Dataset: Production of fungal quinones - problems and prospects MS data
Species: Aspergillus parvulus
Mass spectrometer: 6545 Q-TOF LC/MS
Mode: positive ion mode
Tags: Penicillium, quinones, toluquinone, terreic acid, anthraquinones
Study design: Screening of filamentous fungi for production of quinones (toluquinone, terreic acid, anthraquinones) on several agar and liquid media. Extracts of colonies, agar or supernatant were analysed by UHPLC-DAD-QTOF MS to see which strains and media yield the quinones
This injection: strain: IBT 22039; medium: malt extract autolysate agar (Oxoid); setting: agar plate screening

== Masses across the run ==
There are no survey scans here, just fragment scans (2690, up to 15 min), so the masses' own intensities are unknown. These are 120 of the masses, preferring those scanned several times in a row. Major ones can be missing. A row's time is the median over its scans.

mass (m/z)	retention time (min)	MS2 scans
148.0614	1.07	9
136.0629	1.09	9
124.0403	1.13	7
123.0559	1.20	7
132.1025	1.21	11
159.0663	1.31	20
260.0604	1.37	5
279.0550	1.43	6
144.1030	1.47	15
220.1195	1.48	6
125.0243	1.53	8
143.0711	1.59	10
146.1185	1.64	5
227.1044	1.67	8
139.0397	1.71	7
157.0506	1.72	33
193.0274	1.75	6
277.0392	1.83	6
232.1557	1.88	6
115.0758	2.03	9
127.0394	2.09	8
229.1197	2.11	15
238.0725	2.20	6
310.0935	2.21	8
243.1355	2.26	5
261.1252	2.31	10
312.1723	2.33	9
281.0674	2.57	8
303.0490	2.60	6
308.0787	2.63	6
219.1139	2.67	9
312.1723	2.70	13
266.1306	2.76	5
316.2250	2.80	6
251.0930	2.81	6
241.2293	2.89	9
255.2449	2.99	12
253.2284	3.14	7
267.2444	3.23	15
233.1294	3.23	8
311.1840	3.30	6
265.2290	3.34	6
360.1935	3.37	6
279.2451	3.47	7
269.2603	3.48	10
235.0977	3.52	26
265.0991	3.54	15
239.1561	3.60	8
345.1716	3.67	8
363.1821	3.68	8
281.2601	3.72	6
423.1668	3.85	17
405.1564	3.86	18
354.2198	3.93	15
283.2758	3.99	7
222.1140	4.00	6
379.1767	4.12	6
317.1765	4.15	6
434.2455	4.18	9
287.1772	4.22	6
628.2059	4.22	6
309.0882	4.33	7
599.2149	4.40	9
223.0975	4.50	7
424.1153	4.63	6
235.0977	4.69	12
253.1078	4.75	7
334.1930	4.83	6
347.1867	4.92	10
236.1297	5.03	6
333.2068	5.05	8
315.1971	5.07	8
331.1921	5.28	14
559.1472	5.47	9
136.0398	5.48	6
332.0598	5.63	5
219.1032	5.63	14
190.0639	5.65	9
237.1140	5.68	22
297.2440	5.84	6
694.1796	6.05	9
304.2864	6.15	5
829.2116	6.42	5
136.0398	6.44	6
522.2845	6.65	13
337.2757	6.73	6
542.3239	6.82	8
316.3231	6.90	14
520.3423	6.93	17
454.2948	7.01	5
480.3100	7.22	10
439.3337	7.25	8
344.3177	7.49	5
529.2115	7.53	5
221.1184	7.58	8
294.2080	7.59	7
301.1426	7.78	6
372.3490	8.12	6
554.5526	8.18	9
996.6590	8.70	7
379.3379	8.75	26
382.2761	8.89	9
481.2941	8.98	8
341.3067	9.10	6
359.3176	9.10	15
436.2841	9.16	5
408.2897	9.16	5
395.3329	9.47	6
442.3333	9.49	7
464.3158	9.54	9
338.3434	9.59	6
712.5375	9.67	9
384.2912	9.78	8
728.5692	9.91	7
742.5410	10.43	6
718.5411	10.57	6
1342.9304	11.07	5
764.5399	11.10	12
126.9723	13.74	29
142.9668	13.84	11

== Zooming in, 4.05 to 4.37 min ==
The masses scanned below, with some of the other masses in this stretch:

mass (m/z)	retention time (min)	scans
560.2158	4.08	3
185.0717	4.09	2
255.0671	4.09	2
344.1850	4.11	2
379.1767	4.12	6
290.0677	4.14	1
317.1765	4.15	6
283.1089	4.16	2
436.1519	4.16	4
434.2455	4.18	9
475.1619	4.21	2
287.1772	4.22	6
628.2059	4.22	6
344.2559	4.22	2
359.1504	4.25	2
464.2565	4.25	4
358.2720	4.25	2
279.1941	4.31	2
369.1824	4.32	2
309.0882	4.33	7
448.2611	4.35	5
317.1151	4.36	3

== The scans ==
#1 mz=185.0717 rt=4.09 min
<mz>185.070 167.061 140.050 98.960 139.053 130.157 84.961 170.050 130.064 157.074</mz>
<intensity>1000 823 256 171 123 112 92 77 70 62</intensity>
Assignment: Composition C11H9N2O+; not identified further. This scan alone may not settle the call.

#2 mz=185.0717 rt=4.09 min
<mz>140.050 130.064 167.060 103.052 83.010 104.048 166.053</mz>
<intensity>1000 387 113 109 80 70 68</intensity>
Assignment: Fragment formulas: 167.060 C11H7N2+, 140.050 C10H6N+, 130.064 C9H8N+, 104.048 C7H6N+. C11H9N2O+; most likely C11H8N2O as [M+H]+. No structure assigned.
Structure candidates for C11H8N2O [M+H]+, most likely first: Oc1nccc2c1[nH]c1ccccc12 (5%); 2,9-dihydropyrido[3,4-b]indol-3-one, O=c1cc2c(c[nH]1)[nH]c1ccccc12 (4%); 2,5-dihydropyrido[4,3-b]indol-1-one, O=c1[nH]ccc2[nH]c3ccccc3c12 (3%); not listed (88%)

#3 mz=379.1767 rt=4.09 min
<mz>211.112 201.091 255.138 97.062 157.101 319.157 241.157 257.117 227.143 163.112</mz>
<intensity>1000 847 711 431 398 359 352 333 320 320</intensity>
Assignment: C20H27O7+; most likely C20H26O7 as [M+H]+. No structure assigned.

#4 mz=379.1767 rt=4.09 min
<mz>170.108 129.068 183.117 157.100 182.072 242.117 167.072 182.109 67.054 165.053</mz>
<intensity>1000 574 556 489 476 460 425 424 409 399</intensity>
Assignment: Peaks explained: 165.053 C9H9O3+, 157.100 C12H13+, 67.054 C5H7+. C20H27O7+; most likely C20H26O7 as [M+H]+. No structure assigned.
Structure candidates for C20H26O7 [M+H]+, most likely first: Cnicin, C=C(C(=O)OC1CC(C)=CCCC(CO)=CC2OC(=O)C(=C)C21)C(O)CO (26%); not listed (74%)

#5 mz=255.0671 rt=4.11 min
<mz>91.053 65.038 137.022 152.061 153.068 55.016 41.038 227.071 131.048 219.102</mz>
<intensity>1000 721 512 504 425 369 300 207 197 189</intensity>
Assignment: Composition C15H11O4+; not identified further.

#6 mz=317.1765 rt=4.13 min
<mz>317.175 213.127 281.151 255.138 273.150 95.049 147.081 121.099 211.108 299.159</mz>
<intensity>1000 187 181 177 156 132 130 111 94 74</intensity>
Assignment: Composition C19H25O4+; not identified further.
Structure candidates, most likely first: Rubrosterone, CC12CC(O)C(O)CC1C(=O)C=C1C2CCC2(C)C(=O)CCC12O as [M+H-H2O]+ (16%); CC12CCCC(=O)C1C1(C)CC(c3ccoc3)OC(=O)C1CC2 as [M+H]+ (13%); CC12CCC(=O)CC1C1(C)CC(c3ccoc3)OC(=O)C1CC2 as [M+H]+ (4%); not listed (67%)

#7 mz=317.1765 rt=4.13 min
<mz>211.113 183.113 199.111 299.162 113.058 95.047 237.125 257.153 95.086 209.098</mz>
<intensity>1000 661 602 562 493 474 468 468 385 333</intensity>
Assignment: Mass differences fit H2O to 299.162, C2H4O2 to 257.153. Fragments: 299.162 C19H23O3+, 257.153 C17H21O2+, 237.125 C17H17O+, 199.111 C14H15O+, 113.058 C6H9O2+. Composition C19H25O4+; not identified further.

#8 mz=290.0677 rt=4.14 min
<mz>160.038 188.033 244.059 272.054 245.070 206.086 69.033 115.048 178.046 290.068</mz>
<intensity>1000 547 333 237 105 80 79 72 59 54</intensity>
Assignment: C14H12NO6+; most likely C14H11NO6 as [M+H]+. No structure assigned.

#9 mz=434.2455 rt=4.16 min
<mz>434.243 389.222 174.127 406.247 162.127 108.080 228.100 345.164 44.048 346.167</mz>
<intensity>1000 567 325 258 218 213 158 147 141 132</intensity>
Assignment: Mass differences fit CO to 406.247. C26H32N3O3+; most likely C26H31N3O3 as [M+H]+. No structure assigned.

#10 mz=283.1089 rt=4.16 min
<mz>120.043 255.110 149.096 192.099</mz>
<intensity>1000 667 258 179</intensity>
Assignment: Mass differences fit CO to 255.110. Assigned ions: 255.110 C15H15N2O2+, 120.043 C7H6NO+. C16H15N2O3+; most likely C16H14N2O3 as [M+H]+. No structure assigned.

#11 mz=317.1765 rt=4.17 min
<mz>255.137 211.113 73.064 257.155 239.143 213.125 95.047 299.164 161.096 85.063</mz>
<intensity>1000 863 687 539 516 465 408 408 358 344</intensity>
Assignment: C19H25O4+; most likely C19H24O4 as [M+H]+. No structure assigned.

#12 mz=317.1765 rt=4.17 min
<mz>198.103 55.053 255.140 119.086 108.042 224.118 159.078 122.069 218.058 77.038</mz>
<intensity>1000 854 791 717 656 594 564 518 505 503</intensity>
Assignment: Composition C19H25O4+; not identified further. This scan alone may not settle the call.

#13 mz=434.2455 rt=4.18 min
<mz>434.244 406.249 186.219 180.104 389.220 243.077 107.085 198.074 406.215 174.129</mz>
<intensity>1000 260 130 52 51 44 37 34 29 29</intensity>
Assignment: Mass differences fit CH3NO to 389.220. Tentative composition C26H32N3O3+. This scan alone may not settle the call.

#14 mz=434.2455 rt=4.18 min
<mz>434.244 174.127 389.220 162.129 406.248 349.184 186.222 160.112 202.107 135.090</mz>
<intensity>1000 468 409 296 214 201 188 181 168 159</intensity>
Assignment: Mass differences fit CH3NO to 389.220. C26H32N3O3+; most likely C26H31N3O3 as [M+H]+. No structure assigned. This scan alone may not settle the call.

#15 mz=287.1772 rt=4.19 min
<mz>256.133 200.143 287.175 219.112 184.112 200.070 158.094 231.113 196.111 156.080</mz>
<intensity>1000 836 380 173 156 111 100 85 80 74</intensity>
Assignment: Assigned ions: 256.133 C16H18NO2+, 219.112 C12H15N2O2+, 200.143 C14H18N+. C17H23N2O2+; most likely C17H22N2O2 as [M+H]+. No structure assigned.
Structure candidates for C17H22N2O2 [M+H]+, most likely first: CNC(Cc1c[nH]c2cccc(CC=C(C)C)c12)C(=O)O (27%); CC(C)=CCC12CC(C(=O)O)N(C)C1Nc1ccccc12 (in silico) (5%); not listed (68%)

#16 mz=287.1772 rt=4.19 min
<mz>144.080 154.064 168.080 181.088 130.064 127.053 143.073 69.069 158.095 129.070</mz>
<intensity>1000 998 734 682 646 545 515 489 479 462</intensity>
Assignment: C17H23N2O2+; most likely C17H22N2O2 as [M+H]+. No structure assigned.

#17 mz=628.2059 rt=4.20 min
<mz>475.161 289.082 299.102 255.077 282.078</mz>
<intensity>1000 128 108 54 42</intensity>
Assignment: Ranked ion formulas (unconfirmed): C29H35NNaO13+ 0.16. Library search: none.

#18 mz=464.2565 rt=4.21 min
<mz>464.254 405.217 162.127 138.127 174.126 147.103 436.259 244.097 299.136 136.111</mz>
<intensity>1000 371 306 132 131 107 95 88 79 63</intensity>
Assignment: Assigned product ions: 405.217 C25H29N2O3+, 174.126 C12H16N+, 162.127 C11H16N+, 138.127 C9H16N+. C27H34N3O4+; most likely C27H33N3O4 as [M+H]+. No structure assigned.
Structure candidates for C27H33N3O4 [M+H]+, most likely first: Paraherquamide b, CN1C(=O)C23CCCN2CC12CC1(C(=O)Nc4c1ccc1c4OC=CC(C)(C)O1)C(C)(C)C2C3 (29%); C=C1COc2ccc3c(c2OC1)NC(=O)C31CC23CN4CCCCC4(CC2C1(C)C)C(=O)N3C (4%); not listed (67%)

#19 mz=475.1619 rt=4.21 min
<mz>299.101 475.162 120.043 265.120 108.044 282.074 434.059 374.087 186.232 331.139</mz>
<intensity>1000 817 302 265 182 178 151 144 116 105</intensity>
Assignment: Ranked ion formulas (unconfirmed): C23H22F3N4O4+ 0.24. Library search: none.

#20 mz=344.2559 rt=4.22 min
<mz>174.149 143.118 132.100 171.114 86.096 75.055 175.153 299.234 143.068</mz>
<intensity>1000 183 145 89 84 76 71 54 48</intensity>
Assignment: Peaks explained: 174.149 C9H20NO2+, 143.118 C7H15N2O+. Tentative composition C17H34N3O4+.

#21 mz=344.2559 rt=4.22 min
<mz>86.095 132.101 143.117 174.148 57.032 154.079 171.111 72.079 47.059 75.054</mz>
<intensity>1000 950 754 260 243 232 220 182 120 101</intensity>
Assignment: Tentative composition C17H34N3O4+.

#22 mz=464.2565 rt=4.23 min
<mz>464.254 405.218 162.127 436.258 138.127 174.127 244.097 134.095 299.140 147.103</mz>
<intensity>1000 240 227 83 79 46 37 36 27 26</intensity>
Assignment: Peaks explained: 436.258 C26H34N3O3+, 162.127 C11H16N+, 138.127 C9H16N+. Composition C27H34N3O4+; not identified further.

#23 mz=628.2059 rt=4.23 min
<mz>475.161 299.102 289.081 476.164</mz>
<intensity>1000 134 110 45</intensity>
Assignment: Ranked ion formulas (unconfirmed): C29H35NNaO13+ 0.16. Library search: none.

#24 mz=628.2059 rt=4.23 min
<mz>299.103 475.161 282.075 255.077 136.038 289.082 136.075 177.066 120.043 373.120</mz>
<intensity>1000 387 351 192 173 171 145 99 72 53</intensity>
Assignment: Ranked ion formulas (unconfirmed): C29H35NNaO13+ 0.08. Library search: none.

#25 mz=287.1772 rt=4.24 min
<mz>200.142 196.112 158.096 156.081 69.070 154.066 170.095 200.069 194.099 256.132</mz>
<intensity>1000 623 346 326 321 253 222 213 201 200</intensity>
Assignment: C17H23N2O2+; most likely C17H22N2O2 as [M+H]+. No structure assigned.
Structure candidates for C17H22N2O2 [M+H]+, most likely first: CNC(Cc1c[nH]c2cccc(CC=C(C)C)c12)C(=O)O (27%); CC(C)=CCC12CC(C(=O)O)N(C)C1Nc1ccccc12 (in silico) (5%); not listed (68%)

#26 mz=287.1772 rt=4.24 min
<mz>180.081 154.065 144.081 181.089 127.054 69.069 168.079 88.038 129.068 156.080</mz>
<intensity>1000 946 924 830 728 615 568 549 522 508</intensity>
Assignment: C17H23N2O2+; most likely C17H22N2O2 as [M+H]+. No structure assigned.

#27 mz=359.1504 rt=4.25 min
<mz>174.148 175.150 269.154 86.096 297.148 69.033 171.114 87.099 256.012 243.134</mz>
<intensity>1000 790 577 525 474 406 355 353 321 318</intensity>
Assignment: Low-mass fragments fit 86.096 C5H12N+. Often a marker: 86.096 (leucine or isoleucine immonium); isomers are possible. No confident formula. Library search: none.

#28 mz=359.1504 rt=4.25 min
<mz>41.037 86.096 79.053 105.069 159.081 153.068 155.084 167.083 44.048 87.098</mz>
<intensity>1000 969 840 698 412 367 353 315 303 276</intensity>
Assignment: Low-mass fragments fit 155.084 C12H11+, 105.069 C8H9+, 86.096 C5H12N+, 44.048 C2H6N+. Often a marker: 86.096 (leucine or isoleucine immonium); isomers are possible. No confident formula. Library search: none.

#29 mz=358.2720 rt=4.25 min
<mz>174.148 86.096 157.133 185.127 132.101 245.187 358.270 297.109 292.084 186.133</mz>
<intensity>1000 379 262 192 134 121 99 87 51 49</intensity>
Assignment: Fragment formulas: 174.148 C9H20NO2+, 157.133 C8H17N2O+, 86.096 C5H12N+. C18H36N3O4+; most likely C18H35N3O4 as [M+H]+. No structure assigned. Likely class: Polypeptides.

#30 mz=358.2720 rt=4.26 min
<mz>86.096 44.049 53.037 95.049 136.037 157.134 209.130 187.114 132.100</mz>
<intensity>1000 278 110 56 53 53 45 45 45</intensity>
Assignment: C18H36N3O4+; most likely C18H35N3O4 as [M+H]+. No structure assigned. This scan alone may not settle the call.

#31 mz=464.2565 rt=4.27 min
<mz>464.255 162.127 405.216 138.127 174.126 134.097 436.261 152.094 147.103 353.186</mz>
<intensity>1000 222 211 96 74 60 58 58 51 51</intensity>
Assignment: C27H34N3O4+; most likely C27H33N3O4 as [M+H]+. No structure assigned.
Structure candidates for C27H33N3O4 [M+H]+, most likely first: Paraherquamide b, CN1C(=O)C23CCCN2CC12CC1(C(=O)Nc4c1ccc1c4OC=CC(C)(C)O1)C(C)(C)C2C3 (29%); C=C1COc2ccc3c(c2OC1)NC(=O)C31CC23CN4CCCCC4(CC2C1(C)C)C(=O)N3C (4%); not listed (67%)

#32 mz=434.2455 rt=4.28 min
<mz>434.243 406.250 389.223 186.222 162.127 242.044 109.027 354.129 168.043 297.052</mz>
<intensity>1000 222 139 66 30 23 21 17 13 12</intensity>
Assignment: Tentative composition C26H32N3O3+. This scan alone may not settle the call.

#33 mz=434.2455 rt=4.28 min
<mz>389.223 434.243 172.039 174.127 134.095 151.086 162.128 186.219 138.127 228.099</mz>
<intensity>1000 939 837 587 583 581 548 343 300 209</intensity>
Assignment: Tentative composition C26H32N3O3+. This scan alone may not settle the call.

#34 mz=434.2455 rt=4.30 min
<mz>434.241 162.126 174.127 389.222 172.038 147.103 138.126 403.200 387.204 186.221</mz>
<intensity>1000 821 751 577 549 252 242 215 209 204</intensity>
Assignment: Mass differences fit CH5N to 403.200. Tentative composition C26H32N3O3+. This scan alone may not settle the call.

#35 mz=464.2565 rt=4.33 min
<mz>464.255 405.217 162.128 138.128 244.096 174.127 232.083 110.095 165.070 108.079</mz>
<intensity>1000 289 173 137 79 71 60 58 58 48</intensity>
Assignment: Peaks explained: 405.217 C25H29N2O3+, 244.096 C14H14NO3+, 138.128 C9H16N+. Tentative composition C27H34N3O4+.
Structure candidates for C27H33N3O4 [M+H]+, most likely first: Paraherquamide b, CN1C(=O)C23CCCN2CC12CC1(C(=O)Nc4c1ccc1c4OC=CC(C)(C)O1)C(C)(C)C2C3 (38%); not listed (62%)

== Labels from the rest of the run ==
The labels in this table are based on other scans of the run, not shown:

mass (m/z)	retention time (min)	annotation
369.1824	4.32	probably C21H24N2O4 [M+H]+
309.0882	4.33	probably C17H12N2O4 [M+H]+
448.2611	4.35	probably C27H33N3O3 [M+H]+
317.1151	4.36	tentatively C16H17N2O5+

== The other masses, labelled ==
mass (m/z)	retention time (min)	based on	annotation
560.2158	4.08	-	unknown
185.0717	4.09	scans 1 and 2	probably C11H8N2O [M+H]+
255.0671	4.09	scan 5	C15H11O4+
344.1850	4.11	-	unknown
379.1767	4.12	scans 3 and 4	probably C20H26O7 [M+H]+
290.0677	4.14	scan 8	probably C14H11NO6 [M+H]+
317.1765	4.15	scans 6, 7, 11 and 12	probably C19H24O4 [M+H]+
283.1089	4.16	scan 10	probably C16H14N2O3 [M+H]+
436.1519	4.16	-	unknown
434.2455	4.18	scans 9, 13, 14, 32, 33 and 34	probably C26H31N3O3 [M+H]+
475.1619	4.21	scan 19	unknown
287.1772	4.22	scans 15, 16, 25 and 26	probably C17H22N2O2 [M+H]+
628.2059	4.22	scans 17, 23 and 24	unknown
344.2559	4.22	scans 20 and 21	tentatively C17H34N3O4+
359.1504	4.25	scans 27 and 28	unknown
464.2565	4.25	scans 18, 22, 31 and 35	probably C27H33N3O4 [M+H]+
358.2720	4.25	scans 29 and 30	probably C18H35N3O4 [M+H]+
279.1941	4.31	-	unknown